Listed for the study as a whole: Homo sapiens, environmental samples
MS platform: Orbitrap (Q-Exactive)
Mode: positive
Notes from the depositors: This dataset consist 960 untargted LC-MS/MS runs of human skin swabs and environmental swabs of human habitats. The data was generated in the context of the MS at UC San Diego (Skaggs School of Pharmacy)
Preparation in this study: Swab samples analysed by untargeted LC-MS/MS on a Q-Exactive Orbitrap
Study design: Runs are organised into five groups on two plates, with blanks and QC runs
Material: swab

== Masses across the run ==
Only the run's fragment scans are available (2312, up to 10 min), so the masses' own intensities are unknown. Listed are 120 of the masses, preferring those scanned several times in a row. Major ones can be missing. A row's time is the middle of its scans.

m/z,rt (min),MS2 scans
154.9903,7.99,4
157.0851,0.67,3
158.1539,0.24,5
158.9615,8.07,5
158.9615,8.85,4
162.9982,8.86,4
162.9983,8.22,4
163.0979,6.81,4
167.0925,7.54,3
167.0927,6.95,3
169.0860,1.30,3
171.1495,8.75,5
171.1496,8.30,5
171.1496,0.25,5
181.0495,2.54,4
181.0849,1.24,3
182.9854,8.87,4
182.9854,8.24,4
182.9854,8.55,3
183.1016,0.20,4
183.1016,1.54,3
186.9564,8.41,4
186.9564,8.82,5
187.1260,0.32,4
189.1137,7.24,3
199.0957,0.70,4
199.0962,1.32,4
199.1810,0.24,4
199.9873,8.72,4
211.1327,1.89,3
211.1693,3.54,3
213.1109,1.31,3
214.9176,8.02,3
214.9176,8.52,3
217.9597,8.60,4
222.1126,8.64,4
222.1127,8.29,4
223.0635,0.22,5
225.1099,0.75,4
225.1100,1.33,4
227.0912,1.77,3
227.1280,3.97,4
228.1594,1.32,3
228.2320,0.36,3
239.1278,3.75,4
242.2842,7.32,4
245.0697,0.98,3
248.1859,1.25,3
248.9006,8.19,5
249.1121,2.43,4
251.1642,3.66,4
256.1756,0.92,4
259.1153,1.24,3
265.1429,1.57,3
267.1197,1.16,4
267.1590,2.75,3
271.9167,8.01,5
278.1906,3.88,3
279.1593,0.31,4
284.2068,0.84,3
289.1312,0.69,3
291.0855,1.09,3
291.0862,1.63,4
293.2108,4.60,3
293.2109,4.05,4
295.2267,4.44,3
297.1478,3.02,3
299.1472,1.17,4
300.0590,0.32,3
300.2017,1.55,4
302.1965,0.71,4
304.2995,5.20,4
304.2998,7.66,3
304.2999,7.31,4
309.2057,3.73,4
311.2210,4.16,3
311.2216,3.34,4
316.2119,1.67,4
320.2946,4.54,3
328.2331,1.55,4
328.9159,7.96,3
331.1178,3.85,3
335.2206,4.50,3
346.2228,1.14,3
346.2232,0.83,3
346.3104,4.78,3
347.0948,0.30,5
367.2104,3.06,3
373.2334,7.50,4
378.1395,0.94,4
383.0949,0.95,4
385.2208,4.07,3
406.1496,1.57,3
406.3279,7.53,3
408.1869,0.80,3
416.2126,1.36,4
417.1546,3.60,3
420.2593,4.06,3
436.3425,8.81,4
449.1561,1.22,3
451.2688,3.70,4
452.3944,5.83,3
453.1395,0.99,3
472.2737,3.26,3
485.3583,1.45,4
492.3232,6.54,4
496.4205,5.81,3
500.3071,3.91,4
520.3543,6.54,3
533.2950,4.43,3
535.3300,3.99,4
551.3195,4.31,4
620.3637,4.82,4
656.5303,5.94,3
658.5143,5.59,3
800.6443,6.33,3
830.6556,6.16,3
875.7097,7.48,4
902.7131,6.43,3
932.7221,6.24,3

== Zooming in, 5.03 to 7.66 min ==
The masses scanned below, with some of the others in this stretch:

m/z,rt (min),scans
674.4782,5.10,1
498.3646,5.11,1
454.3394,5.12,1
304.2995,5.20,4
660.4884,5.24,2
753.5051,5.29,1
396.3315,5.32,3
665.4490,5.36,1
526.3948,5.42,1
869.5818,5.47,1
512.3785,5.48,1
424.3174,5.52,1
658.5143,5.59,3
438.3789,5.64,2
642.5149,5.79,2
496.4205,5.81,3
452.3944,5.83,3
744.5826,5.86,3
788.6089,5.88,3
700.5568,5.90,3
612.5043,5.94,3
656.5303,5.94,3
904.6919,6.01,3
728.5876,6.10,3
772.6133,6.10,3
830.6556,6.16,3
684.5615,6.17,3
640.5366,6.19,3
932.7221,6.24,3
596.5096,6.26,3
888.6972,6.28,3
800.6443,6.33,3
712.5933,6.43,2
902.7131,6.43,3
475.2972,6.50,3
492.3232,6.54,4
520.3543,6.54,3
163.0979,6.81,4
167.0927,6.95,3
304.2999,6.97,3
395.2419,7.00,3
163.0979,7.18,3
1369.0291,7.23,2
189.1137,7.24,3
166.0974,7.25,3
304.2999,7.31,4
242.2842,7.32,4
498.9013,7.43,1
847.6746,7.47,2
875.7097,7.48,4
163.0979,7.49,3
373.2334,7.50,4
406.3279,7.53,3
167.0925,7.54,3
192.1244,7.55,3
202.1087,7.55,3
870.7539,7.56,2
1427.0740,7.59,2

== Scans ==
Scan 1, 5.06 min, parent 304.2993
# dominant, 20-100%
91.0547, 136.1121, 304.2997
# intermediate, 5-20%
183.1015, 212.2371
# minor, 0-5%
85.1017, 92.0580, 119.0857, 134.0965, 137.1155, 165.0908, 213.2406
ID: Ion C21H38N+, likely [M]+ of C21H38N; structure open.
Peaks:
  m/z 85.1017 C6H13+
  m/z 91.0547 C7H7+
  m/z 136.1121 C9H14N+
  m/z 212.2371 C14H30N+
  m/z 304.2997 precursor

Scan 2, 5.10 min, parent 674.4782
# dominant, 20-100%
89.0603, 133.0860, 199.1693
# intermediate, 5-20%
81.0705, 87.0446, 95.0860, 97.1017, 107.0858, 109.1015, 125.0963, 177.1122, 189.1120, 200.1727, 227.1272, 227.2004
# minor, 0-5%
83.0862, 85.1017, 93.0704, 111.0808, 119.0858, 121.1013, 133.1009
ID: Fragments with one fitting formula: 125.0963 C8H13O+, 109.1015 C8H13+, 107.0858 C8H11+, 97.1017 C7H13+, 95.0860 C7H11+, 89.0603 C4H9O2+, 87.0446 C4H7O2+, 81.0705 C6H9+. No formula scored well. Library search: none.

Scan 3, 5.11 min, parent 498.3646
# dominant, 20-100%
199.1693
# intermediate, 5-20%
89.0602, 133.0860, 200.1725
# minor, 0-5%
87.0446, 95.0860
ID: [M+NH4]+ of C24H48O9, probably CCCCCCCCCC(=O)OCCOCCOCCOCCOCCOCCOCCO. Likely class: Fatty Acyls.
Chance of each structure for C24H48O9 [M+NH4]+:
  CCCCCCCCCC(=O)OCCOCCOCCOCCOCCOCCOCCO: 72%
  other: 28%
Peaks:
  m/z 89.0602 C4H9O2+ (*CCOCCO)
  m/z 199.1693 C12H23O2+ (*CCOC(=O)CCCCCCCCC)

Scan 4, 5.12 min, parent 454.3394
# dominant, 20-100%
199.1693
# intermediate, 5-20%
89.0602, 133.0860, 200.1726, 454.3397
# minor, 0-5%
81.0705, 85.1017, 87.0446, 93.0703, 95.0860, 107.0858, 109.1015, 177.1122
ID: [M+NH4]+ of C22H44O8; best candidate, uncertain: CCCCCCCCCC(=O)OCCOCCOCCOCCOCCOCCO. Likely class: Fatty Acyls.
Chance of each structure for C22H44O8 [M+NH4]+:
  CCCCCCCCCC(=O)OCCOCCOCCOCCOCCOCCO: 53%
  other: 47%
Peaks:
  m/z 87.0446 C4H7O2+
  m/z 89.0602 C4H9O2+
  m/z 199.1693 C12H23O2+
  m/z 454.3397 precursor

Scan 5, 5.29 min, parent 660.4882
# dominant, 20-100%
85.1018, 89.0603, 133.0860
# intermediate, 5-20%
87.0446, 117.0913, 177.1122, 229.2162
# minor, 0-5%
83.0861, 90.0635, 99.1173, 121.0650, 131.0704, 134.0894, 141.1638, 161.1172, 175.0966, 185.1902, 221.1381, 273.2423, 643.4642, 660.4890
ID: Tentatively CCCCCCCCCCOCCOCCOCCOCCOCCOCCOCCOCCOCCOCCOCCO or a related isomer (C32H66O12, [M+NH4]+).
Peaks:
  m/z 85.1018 C6H13+
  m/z 87.0446 C4H7O2+
  m/z 89.0603 C4H9O2+
  m/z 117.0913 C6H13O2+
  m/z 177.1122 C8H17O4+
  m/z 229.2162 C14H29O2+
  m/z 273.2423 C16H33O3+
  m/z 660.4890 precursor

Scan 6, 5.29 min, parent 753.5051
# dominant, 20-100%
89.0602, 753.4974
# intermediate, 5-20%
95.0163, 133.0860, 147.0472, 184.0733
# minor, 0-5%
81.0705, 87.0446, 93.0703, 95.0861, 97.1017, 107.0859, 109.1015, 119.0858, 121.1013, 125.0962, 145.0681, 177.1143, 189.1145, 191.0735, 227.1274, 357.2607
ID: Fragments with one fitting formula: 125.0962 C8H13O+, 121.1013 C9H13+, 119.0858 C9H11+, 109.1015 C8H13+, 107.0859 C8H11+, 97.1017 C7H13+, 95.0861 C7H11+, 93.0703 C7H9+, 89.0602 C4H9O2+, 87.0446 C4H7O2+, 81.0705 C6H9+. No formula scored well. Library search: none.

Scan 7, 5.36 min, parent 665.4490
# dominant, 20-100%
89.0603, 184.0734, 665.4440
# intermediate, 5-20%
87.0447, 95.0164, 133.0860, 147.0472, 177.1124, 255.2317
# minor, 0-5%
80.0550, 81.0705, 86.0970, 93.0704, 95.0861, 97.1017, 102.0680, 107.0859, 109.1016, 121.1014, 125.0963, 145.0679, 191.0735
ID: Fragments with one fitting formula: 125.0963 C8H13O+, 121.1014 C9H13+, 109.1016 C8H13+, 107.0859 C8H11+, 97.1017 C7H13+, 95.0861 C7H11+, 93.0704 C7H9+, 89.0603 C4H9O2+, 87.0447 C4H7O2+, 86.0970 C5H12N+, 81.0705 C6H9+. No formula scored well. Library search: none.

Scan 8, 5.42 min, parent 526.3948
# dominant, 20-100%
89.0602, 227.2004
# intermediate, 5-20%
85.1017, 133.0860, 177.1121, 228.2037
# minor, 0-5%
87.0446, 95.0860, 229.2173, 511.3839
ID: Likely CCCCCCCCCCCC(=O)OCCOCCOCCOCCOCCOCCOCCO or a close isomer (C26H52O9, [M+NH4]+). Likely class: Fatty Acyls.
Peaks:
  m/z 85.1017 C6H13+
  m/z 89.0602 C4H9O2+
  m/z 177.1121 C8H17O4+
  m/z 227.2004 C14H27O2+

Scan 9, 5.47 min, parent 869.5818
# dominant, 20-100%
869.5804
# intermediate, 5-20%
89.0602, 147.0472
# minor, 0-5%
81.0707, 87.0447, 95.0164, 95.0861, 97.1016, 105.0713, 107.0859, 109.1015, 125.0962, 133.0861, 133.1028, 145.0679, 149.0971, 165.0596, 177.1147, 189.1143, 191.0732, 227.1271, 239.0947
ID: Composition C42H86NaO16+; not identified further. Another ion of the same compound would help confirm this.

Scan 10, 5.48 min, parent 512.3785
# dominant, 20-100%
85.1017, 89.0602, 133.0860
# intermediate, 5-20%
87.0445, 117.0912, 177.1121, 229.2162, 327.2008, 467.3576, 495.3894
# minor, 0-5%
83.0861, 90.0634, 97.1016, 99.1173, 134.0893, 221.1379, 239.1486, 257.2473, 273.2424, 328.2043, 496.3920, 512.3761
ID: Fragments with one fitting formula: 117.0912 C6H13O2+, 89.0602 C4H9O2+, 87.0445 C4H7O2+, 85.1017 C6H13+. Tentative formulas, best first: C25H54NO9+ 0.45. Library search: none.

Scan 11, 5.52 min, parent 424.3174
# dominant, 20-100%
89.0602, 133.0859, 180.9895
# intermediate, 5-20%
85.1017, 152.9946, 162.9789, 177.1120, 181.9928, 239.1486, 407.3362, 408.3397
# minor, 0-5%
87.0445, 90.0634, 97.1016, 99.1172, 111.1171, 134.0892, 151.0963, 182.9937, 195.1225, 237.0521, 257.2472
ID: Fragments with one fitting formula: 89.0602 C4H9O2+, 85.1017 C6H13+. No formula scored well. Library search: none.

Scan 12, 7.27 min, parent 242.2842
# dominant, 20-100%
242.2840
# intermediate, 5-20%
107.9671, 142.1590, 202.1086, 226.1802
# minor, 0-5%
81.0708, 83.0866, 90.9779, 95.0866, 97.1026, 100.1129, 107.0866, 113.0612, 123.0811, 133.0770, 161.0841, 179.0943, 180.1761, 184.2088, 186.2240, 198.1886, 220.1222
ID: Tentative composition C16H36N+.

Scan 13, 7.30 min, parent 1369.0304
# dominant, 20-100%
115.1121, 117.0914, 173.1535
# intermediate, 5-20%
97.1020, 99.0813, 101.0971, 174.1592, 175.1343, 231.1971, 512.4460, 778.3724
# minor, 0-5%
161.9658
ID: Fragments with one fitting formula: 117.0914 C6H13O2+, 115.1121 C7H15O+, 99.0813 C6H11O+, 97.1020 C7H13+. No formula scored well. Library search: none.

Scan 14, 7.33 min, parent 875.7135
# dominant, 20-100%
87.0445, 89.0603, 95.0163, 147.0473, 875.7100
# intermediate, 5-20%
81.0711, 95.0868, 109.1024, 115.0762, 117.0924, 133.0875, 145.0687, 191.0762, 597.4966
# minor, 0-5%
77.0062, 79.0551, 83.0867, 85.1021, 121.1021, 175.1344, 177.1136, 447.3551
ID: Tentative composition C55H96NaO6+.

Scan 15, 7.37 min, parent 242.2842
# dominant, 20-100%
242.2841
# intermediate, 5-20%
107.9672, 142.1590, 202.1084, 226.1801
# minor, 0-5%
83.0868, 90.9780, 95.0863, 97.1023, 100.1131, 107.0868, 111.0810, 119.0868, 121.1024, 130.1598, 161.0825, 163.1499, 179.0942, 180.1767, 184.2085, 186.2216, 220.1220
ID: Tentative composition C16H36N+.

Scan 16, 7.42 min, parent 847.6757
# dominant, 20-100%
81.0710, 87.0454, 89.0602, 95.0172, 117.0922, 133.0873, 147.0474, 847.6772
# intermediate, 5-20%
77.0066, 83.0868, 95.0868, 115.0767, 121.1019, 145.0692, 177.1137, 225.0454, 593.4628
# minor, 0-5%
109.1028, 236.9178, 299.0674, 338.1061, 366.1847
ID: Tentative composition C53H92NaO6+. Another ion of the same compound would help confirm this.

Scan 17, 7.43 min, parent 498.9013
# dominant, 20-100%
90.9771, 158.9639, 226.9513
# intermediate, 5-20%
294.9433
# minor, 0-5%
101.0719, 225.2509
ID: Reads as salt cluster ion.

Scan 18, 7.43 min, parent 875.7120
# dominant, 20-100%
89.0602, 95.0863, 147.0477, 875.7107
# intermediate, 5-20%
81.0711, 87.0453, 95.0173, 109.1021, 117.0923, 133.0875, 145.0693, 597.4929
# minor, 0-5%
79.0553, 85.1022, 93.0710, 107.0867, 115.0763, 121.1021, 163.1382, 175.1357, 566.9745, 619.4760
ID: Tentative composition C55H96NaO6+.

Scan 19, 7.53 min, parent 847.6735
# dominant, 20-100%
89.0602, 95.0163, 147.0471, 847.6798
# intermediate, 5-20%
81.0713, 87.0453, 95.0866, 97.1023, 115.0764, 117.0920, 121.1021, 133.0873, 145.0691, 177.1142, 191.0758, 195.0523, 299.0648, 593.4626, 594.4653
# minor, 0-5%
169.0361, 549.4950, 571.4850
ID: Fragments with one fitting formula: 121.1021 C9H13+, 89.0602 C4H9O2+. No formula scored well. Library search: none.

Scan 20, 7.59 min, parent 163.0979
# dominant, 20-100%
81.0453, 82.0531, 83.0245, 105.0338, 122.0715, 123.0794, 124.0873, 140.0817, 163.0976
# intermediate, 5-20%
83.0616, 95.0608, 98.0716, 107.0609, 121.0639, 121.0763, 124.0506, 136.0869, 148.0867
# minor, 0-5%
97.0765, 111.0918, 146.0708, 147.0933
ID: Composition C8H11N4+; not identified further.
Peaks:
  m/z 81.0453 C4H5N2+
  m/z 95.0608 C5H7N2+
  m/z 97.0765 C5H9N2+
  m/z 98.0716 C4H8N3+
  m/z 107.0609 C6H7N2+
  m/z 121.0639 C6H7N3+•
  m/z 121.0763 C7H9N2+
  m/z 122.0715 C6H8N3+
  m/z 123.0794 C6H9N3+•
  m/z 124.0873 C6H10N3+
  m/z 136.0869 C7H10N3+
  m/z 146.0708 C8H8N3+
  m/z 163.0976 precursor

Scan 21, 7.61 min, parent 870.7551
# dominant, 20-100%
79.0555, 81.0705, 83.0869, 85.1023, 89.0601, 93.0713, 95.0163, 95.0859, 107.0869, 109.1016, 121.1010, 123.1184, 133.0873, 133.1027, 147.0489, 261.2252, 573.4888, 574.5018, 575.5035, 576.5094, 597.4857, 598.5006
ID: [M+NH4]+ of TG 52:5, C55H96O6 (rule-based lipid annotation).
Peaks:
  m/z 81.0705 C6H9+
  m/z 95.0859 C7H11+
  m/z 109.1016 C8H13+
  m/z 121.1010 C9H13+
  m/z 573.4888 C37H65O4+
  m/z 575.5035 C37H67O4+
  m/z 576.5094 C37H68O4+•
  m/z 597.4857 C39H65O4+

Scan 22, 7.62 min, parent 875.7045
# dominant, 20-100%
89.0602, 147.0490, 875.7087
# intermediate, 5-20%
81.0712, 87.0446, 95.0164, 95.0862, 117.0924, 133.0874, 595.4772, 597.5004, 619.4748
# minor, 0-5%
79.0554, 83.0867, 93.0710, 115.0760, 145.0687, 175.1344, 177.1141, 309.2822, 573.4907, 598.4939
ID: Comes out with scan 21, and together they fit one molecule, C55H96O6, as [M+NH4]+ there and [M+Na]+ here. The ion is then C55H96NaO6+.

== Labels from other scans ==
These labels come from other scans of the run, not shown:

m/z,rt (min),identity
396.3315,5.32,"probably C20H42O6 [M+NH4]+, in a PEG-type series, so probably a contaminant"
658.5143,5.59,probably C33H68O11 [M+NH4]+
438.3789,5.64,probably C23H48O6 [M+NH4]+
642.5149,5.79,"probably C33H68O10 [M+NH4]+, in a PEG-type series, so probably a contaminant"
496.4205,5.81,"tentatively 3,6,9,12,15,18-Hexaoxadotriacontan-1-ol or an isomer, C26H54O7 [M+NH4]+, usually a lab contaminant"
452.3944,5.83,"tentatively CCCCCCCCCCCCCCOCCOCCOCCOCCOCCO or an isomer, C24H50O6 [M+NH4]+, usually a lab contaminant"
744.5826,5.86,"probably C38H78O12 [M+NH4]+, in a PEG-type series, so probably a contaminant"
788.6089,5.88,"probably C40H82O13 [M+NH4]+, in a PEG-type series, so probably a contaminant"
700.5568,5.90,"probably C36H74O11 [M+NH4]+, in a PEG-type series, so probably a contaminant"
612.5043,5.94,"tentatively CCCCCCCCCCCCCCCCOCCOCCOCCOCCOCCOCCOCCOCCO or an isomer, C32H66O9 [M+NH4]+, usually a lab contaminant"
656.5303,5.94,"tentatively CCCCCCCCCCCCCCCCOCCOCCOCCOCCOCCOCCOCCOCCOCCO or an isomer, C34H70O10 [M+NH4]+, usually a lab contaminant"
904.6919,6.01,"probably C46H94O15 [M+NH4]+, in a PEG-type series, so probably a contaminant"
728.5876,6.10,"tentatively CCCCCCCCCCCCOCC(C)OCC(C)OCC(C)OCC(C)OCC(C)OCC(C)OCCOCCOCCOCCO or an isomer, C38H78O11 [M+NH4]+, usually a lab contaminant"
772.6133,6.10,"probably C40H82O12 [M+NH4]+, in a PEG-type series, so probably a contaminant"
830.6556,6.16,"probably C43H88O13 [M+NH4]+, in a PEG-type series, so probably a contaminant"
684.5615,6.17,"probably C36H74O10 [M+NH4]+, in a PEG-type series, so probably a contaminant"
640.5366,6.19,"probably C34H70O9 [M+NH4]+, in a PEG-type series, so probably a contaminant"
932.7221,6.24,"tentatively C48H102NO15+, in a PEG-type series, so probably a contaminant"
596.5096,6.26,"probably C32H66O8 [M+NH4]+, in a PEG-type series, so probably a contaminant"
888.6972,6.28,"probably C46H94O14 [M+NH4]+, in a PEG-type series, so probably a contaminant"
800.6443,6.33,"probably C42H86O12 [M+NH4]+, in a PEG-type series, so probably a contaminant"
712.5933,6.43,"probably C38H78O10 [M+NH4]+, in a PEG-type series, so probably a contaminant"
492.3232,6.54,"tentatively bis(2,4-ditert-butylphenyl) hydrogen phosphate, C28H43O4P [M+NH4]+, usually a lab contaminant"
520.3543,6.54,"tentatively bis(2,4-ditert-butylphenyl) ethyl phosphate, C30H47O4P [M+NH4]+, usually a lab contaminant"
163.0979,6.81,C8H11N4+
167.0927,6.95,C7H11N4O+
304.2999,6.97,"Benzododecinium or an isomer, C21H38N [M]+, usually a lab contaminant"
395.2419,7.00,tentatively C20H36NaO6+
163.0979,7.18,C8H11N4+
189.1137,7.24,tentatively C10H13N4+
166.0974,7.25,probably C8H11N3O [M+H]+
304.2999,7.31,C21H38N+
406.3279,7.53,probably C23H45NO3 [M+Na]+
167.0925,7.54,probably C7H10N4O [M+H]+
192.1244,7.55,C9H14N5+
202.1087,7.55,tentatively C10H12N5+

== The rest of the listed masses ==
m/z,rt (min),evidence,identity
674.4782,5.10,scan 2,unassigned
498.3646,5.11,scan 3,"likely CCCCCCCCCC(=O)OCCOCCOCCOCCOCCOCCOCCO, C24H48O9 [M+NH4]+, usually a lab contaminant"
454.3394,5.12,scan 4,"tentatively CCCCCCCCCC(=O)OCCOCCOCCOCCOCCOCCO, C22H44O8 [M+NH4]+, usually a lab contaminant"
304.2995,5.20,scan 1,probably C21H38N [M]+
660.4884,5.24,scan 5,"tentatively CCCCCCCCCCOCCOCCOCCOCCOCCOCCOCCOCCOCCOCCOCCO or an isomer, C32H66O12 [M+NH4]+, usually a lab contaminant"
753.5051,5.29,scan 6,unassigned
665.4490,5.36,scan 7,unassigned
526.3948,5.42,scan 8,"likely CCCCCCCCCCCC(=O)OCCOCCOCCOCCOCCOCCOCCO or an isomer, C26H52O9 [M+NH4]+, usually a lab contaminant"
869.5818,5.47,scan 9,probably C42H86NaO16+
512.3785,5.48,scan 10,unassigned
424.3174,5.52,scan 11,unassigned
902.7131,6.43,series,"probably a PEG-type polymer or detergent, one of a series 44.026 Da apart in neutral mass"
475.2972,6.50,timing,"probably [M+H]+ of the molecule that gives 492.3232 (C28H43O4P), usually a lab contaminant"
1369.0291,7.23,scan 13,unassigned
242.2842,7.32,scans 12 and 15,tentatively C16H36N+
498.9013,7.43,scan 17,probably a salt cluster ion
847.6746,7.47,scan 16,tentatively C53H92NaO6+
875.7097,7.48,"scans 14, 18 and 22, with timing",probably [M+Na]+ of the molecule that gives 870.7539 (TG 52:5)
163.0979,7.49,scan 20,C8H11N4+
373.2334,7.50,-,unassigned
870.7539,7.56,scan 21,"TG 52:5, C55H96O6 [M+NH4]+"
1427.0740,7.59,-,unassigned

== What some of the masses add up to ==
- At 6.54 min, 2 masses probably come from one molecule, tentatively bis(2,4-ditert-butylphenyl) hydrogen phosphate (C28H43O4P), usually a lab contaminant: 492.3232 [M+NH4]+ and 475.2972 [M+H]+.
- At 7.56 min, 2 masses probably come from one molecule, TG 52:5 (C55H96O6): 870.7539 [M+NH4]+ and 875.7097 [M+Na]+.